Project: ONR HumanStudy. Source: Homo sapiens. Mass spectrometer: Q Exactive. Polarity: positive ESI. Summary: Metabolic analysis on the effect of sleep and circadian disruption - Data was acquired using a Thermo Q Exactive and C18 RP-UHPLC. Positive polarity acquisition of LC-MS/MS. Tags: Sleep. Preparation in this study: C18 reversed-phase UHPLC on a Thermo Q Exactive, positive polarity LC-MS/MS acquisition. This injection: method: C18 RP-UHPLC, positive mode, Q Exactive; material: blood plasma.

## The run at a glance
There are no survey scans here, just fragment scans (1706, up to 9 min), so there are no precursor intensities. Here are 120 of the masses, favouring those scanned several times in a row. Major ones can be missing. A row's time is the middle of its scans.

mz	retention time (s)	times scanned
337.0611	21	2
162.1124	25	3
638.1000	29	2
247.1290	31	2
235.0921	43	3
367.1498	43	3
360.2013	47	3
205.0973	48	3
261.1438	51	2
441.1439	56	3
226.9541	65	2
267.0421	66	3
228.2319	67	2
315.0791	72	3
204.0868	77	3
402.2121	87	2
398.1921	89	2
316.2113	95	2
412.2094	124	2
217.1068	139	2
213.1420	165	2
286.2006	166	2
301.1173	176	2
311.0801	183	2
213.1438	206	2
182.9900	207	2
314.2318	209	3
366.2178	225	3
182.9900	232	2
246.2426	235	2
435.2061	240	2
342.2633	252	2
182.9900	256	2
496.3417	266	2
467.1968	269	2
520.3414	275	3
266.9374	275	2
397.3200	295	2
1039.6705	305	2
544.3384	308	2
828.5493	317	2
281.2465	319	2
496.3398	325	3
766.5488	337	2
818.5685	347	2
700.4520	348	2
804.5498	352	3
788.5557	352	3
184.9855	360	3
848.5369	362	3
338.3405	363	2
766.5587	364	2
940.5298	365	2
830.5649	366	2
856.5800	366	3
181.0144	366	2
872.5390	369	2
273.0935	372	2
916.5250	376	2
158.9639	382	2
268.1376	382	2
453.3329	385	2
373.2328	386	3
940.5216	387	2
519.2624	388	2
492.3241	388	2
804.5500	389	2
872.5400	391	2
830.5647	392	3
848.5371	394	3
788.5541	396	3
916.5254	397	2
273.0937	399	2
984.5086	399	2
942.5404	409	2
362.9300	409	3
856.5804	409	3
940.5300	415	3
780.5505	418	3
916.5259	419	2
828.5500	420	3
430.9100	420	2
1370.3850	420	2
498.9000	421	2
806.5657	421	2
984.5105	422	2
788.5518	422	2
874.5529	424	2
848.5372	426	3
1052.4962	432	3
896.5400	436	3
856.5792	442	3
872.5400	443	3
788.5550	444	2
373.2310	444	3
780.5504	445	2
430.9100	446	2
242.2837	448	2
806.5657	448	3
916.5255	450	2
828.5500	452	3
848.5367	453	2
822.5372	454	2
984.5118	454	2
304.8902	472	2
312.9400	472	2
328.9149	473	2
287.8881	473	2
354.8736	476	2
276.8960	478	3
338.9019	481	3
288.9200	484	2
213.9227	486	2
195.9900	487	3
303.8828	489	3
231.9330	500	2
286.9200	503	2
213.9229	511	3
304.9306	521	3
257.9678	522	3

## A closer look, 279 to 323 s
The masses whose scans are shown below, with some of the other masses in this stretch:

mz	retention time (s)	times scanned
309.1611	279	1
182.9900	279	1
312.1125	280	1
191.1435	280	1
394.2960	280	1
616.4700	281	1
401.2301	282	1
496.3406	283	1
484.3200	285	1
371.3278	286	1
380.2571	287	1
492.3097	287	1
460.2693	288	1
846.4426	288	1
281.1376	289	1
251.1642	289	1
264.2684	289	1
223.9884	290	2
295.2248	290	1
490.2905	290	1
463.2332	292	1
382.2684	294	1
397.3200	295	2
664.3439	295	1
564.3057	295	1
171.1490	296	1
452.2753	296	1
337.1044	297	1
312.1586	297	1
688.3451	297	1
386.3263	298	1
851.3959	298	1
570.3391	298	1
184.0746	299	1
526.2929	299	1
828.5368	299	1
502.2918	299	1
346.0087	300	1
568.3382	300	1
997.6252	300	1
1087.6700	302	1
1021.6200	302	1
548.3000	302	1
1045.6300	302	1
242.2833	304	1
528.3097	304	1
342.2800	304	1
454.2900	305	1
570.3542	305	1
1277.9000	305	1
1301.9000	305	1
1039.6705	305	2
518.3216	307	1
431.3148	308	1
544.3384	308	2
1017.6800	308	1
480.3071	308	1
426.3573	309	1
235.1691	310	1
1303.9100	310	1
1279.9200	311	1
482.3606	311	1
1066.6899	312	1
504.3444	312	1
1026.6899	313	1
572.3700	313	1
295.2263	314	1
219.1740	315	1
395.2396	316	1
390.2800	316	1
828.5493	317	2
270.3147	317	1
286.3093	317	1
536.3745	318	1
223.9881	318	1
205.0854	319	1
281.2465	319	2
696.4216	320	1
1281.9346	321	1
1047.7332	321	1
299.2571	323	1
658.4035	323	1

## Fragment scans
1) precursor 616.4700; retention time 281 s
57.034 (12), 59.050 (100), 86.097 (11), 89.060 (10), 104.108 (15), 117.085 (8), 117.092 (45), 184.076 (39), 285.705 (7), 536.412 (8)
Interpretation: Small ions: 117.092 C6H13O2+, 104.108 C5H14NO+, 89.060 C4H9O2+, 86.097 C5H12N+, 59.050 C3H7O+, 57.034 C3H5O+. Candidate ion formulas, none certain: C41H62NO3+, score 0.10. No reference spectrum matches.

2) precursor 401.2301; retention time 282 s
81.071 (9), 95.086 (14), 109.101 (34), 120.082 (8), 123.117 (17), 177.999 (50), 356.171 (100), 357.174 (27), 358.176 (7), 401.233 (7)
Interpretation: Tentative composition C22H34NaO5+. Another ion of the same compound would help confirm this. Much of the strong signal is not assigned to this ion.

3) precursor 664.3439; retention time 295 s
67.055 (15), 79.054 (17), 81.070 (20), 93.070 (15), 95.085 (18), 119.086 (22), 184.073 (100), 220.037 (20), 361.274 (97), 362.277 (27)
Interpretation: Ion C31H55NO12P+, likely [M+H]+ of C31H54NO12P; structure open. Confidence 0.72.
Peak assignments:
  67.055 C5H7+
  79.054 C6H7+
  81.070 C6H9+
  93.070 C7H9+
  95.085 C7H11+
  119.086 C9H11+
  184.073 C5H15NO4P+
  220.037 C7H11NO5P+
  361.274 C23H37O3+
Ranked candidates for C31H54NO12P [M+H]+:
  CCCCCC=CCC=CCC=CCC=CCCCC(=O)OC(CO)COP(=O)(O)OCCNCC1(O)OCC(O)C(O)C1O (in silico) 0.08
  CCCCCC=CCC=CCC=CCC=CCCCC(=O)OCC(O)COP(=O)(O)OCCNCC1(O)OCC(O)C(O)C1O (in silico) 0.03
  other 0.89

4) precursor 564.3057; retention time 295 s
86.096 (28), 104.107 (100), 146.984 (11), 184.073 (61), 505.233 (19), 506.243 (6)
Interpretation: Tentatively the lipid LPC 20:5 (C28H48NO7P, [M+Na]+). Confidence 0.54.
Peak assignments:
  86.096 C5H12N+
  104.107 C5H14NO+
  146.984 C4H4O4P+
  505.233 C25H39NaO7P+ loss of C3H9N

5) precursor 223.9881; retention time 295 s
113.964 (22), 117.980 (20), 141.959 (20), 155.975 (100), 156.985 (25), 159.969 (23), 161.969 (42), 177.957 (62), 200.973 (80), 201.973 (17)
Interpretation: Likely inorganic or metal-containing ion. Confidence 0.80.

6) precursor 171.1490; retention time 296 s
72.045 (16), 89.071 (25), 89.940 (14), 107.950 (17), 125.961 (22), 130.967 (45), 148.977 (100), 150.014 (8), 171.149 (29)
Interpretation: Tentative composition C9H19N2O+. Much of the strong signal is not assigned to this ion.

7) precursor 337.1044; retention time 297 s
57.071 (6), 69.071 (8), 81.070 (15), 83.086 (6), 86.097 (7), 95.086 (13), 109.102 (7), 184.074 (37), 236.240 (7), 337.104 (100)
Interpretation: Small ions: 109.102 C8H13+, 95.086 C7H11+, 86.097 C5H12N+, 83.086 C6H11+, 81.070 C6H9+, 69.071 C5H9+, 57.071 C4H9+. Formula: undetermined. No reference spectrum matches.

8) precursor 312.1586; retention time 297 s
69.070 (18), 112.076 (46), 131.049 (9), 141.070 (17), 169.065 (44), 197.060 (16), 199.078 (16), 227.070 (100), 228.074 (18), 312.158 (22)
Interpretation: [M+H]+ of C19H21NO3, probably Piperettine, O=C(C=CC=CC=Cc1ccc2c(c1)OCO2)N1CCCCC1. Confidence 0.70. Likely class: Benzodioxoles.
Peak assignments:
  69.070 C5H9+
  112.076 C6H10NO+ from *C(=O)N1CCCCC1
  131.049 C9H7O+
  141.070 C11H9+
  169.065 C12H9O+
  197.060 C13H9O2+
  227.070 C14H11O3+ from *C(=O)C=CC=CC=Cc1ccc2c(c1)OCO2
  312.158 C19H22NO3+ precursor
Ranked candidates for C19H21NO3 [M+H]+:
  Piperettine, O=C(C=CC=CC=Cc1ccc2c(c1)OCO2)N1CCCCC1 0.70
  other 0.30

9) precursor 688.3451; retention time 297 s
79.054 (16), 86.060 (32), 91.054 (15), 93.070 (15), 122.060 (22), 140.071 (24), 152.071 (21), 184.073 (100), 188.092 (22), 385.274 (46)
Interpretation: Ion C33H55NO12P+, likely [M+H]+ of C33H54NO12P; structure open. A better scan would help confirm this. Confidence 0.79.
Peak assignments:
  79.054 C6H7+
  86.060 C4H8NO+
  91.054 C7H7+
  93.070 C7H9+
  122.060 C7H8NO+
  140.071 C7H10NO2+
  152.071 C8H10NO2+
  184.073 C5H15NO4P+
  188.092 C8H14NO4+
Ranked candidates for C33H54NO12P [M+H]+:
  CCC=CCC=CCC=CCC=CCC=CCC=CCCC(=O)OCC(O)COP(=O)(O)OCCNCC1(O)OCC(O)C(O)C1O 0.26
  CCC=CCC=CCC=CCC=CCC=CCC=CCCC(=O)OC(CO)COP(=O)(O)OCCNCC1(O)OCC(O)C(O)C1O 0.21
  other 0.53

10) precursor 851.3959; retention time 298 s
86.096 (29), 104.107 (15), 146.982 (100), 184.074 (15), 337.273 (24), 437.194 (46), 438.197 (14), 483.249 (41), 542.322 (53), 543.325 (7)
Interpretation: Small ions: 104.107 C5H14NO+, 86.096 C5H12N+. Formula: undetermined. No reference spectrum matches.

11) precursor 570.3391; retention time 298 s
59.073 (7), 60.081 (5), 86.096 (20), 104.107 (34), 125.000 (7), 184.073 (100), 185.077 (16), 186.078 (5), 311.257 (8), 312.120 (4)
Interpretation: Small ions: 104.107 C5H14NO+, 86.096 C5H12N+. Candidate ion formulas, none certain: C31H49NNaO7+, score 0.11. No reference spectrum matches.

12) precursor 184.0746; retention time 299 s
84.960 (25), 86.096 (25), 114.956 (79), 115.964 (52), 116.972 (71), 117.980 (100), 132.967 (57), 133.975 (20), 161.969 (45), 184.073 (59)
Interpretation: Ion formula C5H15NO4P+; adduct and structure open. Much of the strong signal is not assigned to this ion.

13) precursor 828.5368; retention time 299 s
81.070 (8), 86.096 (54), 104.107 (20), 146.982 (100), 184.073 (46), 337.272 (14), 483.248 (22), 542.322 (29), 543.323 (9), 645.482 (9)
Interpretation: Ion C44H79NO11P+, likely [M+H]+ of C44H78NO11P; structure open. Confidence 0.81. Likely class: Glycerophospholipids. A better scan would help confirm this.
Peak assignments:
  81.070 C6H9+
  86.096 C5H12N+
  104.107 C5H14NO+
  184.073 C5H15NO4P+
  337.272 C21H37O3+
  483.248 C25H40O7P+
  542.322 C28H49NO7P+
Ranked candidates for C44H78NO11P [M+H]+:
  CCCCCC=CCC1C(=CC2OC2CCCC(=O)OC(COC(=O)CCCCCCCCCCCCCCC)COP(=O)([O-])OCC[N+](C)(C)C)C(=O)CC1O 0.37
  CCCCCCCCCCCCCCCC(=O)OCC(COP(=O)([O-])OCC[N+](C)(C)C)OC(=O)CCCC=CCC1OC1C=C1C(=O)CC(O)C1CCCCC 0.04
  CCCCCC=CCC1OC1C=C1C(=O)CC(O)C1CCCC(=O)OC(COC(=O)CCCCCCCCCCCCCCC)COP(=O)([O-])OCC[N+](C)(C)C 0.03
  other 0.56

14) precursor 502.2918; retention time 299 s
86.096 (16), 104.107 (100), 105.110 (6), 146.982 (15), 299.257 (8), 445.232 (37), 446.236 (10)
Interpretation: Likely the lipid LPE 18:1 (C23H46NO7P, [M+Na]+). Another ion of the same compound would help confirm this. Confidence 0.85.
Peak assignments:
  86.096 C5H12N+
  104.107 C5H14NO+
  146.982 C2H5NaO4P+
  299.257 C18H35O3+
  445.232 C20H39NaO7P+ loss of C3H7N

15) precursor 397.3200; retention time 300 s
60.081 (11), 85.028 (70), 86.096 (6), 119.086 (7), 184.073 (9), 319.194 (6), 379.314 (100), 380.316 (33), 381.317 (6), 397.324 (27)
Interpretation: Small ions: 119.086 C9H11+, 86.096 C5H12N+, 85.028 C4H5O2+, 60.081 C3H10N+. Formula: undetermined. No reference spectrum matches.

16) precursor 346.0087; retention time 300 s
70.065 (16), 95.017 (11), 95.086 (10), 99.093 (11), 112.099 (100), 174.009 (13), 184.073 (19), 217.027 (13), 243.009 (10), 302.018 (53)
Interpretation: Likely metal adduct ion. Confidence 0.58.

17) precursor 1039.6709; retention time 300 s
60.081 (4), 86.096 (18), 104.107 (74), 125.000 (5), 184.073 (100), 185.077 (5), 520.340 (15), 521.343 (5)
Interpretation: Tentative composition C52H101N2O14P2+. Confidence 0.84. Likely class: Glycerophospholipids.
Peak assignments:
  60.081 C3H10N+
  86.096 C5H12N+
  104.107 C5H14NO+
  125.000 C2H6O4P+
  184.073 C5H15NO4P+

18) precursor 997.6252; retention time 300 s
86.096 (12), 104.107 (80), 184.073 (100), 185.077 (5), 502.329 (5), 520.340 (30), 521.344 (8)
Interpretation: Small ions: 104.107 C5H14NO+, 86.096 C5H12N+. Formula: undetermined. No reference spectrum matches.

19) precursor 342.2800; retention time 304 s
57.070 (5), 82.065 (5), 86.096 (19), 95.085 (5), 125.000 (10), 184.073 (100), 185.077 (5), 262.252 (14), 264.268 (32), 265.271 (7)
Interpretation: Small ions: 95.085 C7H11+, 86.096 C5H12N+, 82.065 C5H8N+, 57.070 C4H9+. Formula: undetermined. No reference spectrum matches.

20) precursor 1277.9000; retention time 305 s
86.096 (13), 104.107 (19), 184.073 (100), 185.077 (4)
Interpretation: Small ions: 104.107 C5H14NO+, 86.096 C5H12N+. Formula: undetermined. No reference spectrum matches.

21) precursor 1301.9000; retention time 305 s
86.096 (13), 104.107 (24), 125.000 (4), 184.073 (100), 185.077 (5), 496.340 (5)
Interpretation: Small ions: 104.107 C5H14NO+, 86.096 C5H12N+. Formula: undetermined. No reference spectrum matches.

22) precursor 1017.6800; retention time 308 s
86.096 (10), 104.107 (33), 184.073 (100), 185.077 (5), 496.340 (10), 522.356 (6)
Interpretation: Small ions: 104.107 C5H14NO+, 86.096 C5H12N+. Formula: undetermined. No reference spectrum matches.

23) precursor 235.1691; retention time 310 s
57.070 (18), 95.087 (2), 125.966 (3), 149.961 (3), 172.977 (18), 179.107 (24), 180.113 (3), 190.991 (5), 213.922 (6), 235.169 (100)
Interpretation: Ion C15H23O2+, likely [M+H]+ of C15H22O2; structure open. Confidence 0.84.
Peak assignments:
  57.070 C4H9+
  95.087 C7H11+
  179.107 C11H15O2+ loss of C4H8
  235.169 C15H23O2+ precursor
Ranked candidates for C15H22O2 [M+H]+:
  Petasol, C=C(C)C1CC2(C)C(=CC1=O)CCC(O)C2C 0.37
  3,5-Ditert-butyl-4-hydroxybenzaldehyde, CC(C)(C)c1cc(C=O)cc(C(C)(C)C)c1O 0.11
  other 0.52

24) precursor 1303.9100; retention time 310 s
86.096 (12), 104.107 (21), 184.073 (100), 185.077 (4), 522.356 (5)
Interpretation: Small ions: 104.107 C5H14NO+, 86.096 C5H12N+. Formula: undetermined. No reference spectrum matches.

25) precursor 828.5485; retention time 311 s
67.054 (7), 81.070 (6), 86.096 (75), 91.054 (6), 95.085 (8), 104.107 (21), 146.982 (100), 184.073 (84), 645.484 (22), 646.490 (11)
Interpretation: Ion C46H80NNaO8P+, likely [M+Na]+ of C46H80NO8P; structure open. Confidence 0.83. Likely class: Glycerophospholipids.
Peak assignments:
  67.054 C5H7+
  81.070 C6H9+
  86.096 C5H12N+
  91.054 C7H7+
  95.085 C7H11+
  104.107 C5H14NO+
  146.982 C2H5NaO4P+

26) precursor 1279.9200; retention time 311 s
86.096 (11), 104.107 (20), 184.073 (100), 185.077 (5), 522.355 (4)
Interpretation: Small ions: 104.107 C5H14NO+, 86.096 C5H12N+. Formula: undetermined. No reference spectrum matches.

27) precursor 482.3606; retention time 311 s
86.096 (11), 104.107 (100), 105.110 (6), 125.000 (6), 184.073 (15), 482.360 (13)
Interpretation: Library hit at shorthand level: LPC O-16:0 | C24H52NO6P | [M+H]+. Class: ether lysophosphatidylcholine.
Peak assignments:
  86.096 C5H12N+
  104.107 C5H14NO+
  125.000 C2H6O4P+
  184.073 C5H15NO4P+
  482.360 C24H53NO6P+ precursor

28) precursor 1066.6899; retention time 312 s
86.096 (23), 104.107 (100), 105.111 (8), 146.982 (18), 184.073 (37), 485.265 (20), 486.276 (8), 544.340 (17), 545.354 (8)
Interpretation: Tentative composition C52H104N2NaO14P2+. What was isolated is the M+1 isotope of that ion. Confidence 0.89.

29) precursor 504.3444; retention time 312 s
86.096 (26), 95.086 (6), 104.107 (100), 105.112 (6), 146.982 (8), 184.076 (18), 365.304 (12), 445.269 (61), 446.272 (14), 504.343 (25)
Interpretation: Appears at about the same time as scan 27, and together they fit one molecule, C24H52NO6P, as [M+H]+ there and [M+Na]+ here. Tentatively the lipid LPC O-16:0 (C24H52NO6P, [M+Na]+). Confidence 0.61.
Peak assignments:
  86.096 C5H12N+
  95.086 C7H11+
  104.107 C5H14NO+
  146.982 C2H5NaO4P+
  445.269 C21H43NaO6P+ loss of C3H9N
  504.343 C24H52NNaO6P+ precursor

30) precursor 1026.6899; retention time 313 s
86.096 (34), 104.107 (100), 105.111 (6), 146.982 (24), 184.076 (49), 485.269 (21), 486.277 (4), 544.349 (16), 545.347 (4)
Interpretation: Small ions: 104.107 C5H14NO+, 86.096 C5H12N+. Formula: undetermined. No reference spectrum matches.

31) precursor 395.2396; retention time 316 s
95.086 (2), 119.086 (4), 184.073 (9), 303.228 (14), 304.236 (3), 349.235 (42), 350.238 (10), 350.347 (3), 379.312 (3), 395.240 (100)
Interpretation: Tentative composition C20H36NaO6+. A better scan would help confirm this. Confidence 0.72.
Peak assignments:
  95.086 C7H11+
  119.086 C9H11+
  303.228 C18H32NaO2+ loss of C2H4O4
  349.235 C19H34NaO4+ loss of CH2O2
  395.240 C20H36NaO6+ precursor

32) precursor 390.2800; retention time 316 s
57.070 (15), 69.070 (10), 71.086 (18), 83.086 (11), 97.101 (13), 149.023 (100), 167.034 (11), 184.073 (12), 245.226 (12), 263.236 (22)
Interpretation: Small ions: 97.101 C7H13+, 83.086 C6H11+, 71.086 C5H11+, 69.070 C5H9+, 57.070 C4H9+. Formula: undetermined. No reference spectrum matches.

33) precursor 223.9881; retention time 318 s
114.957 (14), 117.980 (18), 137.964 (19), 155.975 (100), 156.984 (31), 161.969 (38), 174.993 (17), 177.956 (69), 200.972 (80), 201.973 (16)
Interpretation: Likely inorganic or metal-containing ion. Confidence 0.80.

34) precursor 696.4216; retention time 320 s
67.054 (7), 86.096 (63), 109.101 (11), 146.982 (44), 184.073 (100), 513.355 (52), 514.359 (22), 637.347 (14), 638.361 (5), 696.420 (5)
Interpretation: Neutral losses: C3H9N to 637.347. Small ions: 109.101 C8H13+, 86.096 C5H12N+, 67.054 C5H7+. Formula: undetermined. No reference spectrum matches.

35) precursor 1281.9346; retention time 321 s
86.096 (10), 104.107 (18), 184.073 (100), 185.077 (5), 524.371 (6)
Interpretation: Small ions: 104.107 C5H14NO+, 86.096 C5H12N+. Formula: undetermined. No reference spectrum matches.

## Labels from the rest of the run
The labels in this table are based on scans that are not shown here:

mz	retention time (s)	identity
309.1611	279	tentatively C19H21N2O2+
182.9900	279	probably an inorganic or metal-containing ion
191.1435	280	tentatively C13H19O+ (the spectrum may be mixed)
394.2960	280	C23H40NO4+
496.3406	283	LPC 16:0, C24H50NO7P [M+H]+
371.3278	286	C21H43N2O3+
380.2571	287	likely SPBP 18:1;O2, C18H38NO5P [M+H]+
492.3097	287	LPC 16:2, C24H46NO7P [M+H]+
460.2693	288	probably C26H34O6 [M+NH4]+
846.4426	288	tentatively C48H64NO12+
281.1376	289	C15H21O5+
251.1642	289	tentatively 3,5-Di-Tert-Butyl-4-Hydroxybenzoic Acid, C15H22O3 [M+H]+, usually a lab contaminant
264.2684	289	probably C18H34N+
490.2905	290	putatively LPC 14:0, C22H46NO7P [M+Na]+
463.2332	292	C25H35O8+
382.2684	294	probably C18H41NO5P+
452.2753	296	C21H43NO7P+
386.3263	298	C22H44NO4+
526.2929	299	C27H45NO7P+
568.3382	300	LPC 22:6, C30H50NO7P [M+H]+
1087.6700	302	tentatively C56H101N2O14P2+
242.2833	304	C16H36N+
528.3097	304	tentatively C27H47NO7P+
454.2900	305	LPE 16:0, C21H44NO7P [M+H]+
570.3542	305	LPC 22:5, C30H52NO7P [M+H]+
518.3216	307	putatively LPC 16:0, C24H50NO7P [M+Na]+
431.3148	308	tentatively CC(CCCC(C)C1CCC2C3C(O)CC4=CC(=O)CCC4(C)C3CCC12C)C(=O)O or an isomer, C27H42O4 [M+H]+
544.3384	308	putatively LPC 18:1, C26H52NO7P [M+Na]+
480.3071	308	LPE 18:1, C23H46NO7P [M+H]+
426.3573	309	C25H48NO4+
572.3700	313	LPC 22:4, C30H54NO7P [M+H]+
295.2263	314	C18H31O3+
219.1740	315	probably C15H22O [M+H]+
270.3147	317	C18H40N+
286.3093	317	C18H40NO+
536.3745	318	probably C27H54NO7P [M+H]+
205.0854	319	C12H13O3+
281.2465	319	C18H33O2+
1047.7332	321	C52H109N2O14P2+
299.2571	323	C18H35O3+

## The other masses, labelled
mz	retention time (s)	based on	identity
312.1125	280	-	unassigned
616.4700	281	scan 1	unassigned
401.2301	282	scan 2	tentatively C22H34NaO5+ (the spectrum may be mixed)
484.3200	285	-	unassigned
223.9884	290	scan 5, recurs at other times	probably an inorganic or metal-containing ion (perhaps background, or a peak's tail)
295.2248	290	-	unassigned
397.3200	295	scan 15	unassigned
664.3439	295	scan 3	probably C31H54NO12P [M+H]+
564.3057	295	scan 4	tentatively LPC 20:5, C28H48NO7P [M+Na]+
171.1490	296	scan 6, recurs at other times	tentatively C9H19N2O+ (the spectrum may be mixed) (perhaps background, or a peak's tail)
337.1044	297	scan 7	unassigned
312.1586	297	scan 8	likely Piperettine, C19H21NO3 [M+H]+
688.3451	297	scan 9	probably C33H54NO12P [M+H]+
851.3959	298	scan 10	unassigned
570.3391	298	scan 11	unassigned
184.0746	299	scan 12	probably C5H15NO4P+ (the spectrum may be mixed)
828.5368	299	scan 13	probably C44H78NO11P [M+H]+
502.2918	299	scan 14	likely LPE 18:1, C23H46NO7P [M+Na]+
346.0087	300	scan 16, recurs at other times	probably a metal adduct ion (perhaps background, or a peak's tail)
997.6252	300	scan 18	unassigned
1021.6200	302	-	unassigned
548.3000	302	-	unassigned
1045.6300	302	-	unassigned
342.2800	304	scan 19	unassigned
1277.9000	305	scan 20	unassigned
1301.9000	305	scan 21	unassigned
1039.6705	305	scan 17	tentatively C52H101N2O14P2+
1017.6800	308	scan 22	unassigned
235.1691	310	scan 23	probably C15H22O2 [M+H]+
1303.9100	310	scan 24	unassigned
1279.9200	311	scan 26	unassigned
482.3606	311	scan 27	putatively LPC O-16:0, C24H52NO6P [M+H]+
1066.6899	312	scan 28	perhaps an isotope peak of C52H104N2NaO14P2+
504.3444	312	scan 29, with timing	probably [M+Na]+ of the molecule that gives 482.3606 (putatively LPC O-16:0)
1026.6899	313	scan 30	unassigned
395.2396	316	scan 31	tentatively C20H36NaO6+
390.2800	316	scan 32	unassigned
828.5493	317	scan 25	probably C46H80NO8P [M+Na]+
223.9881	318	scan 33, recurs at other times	probably an inorganic or metal-containing ion (perhaps background, or a peak's tail)
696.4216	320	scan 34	unassigned
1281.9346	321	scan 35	unassigned
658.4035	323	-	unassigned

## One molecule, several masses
- At 311 s, 2 masses probably come from one molecule, putatively LPC O-16:0 (C24H52NO6P): 482.3606 [M+H]+ and 504.3444 [M+Na]+.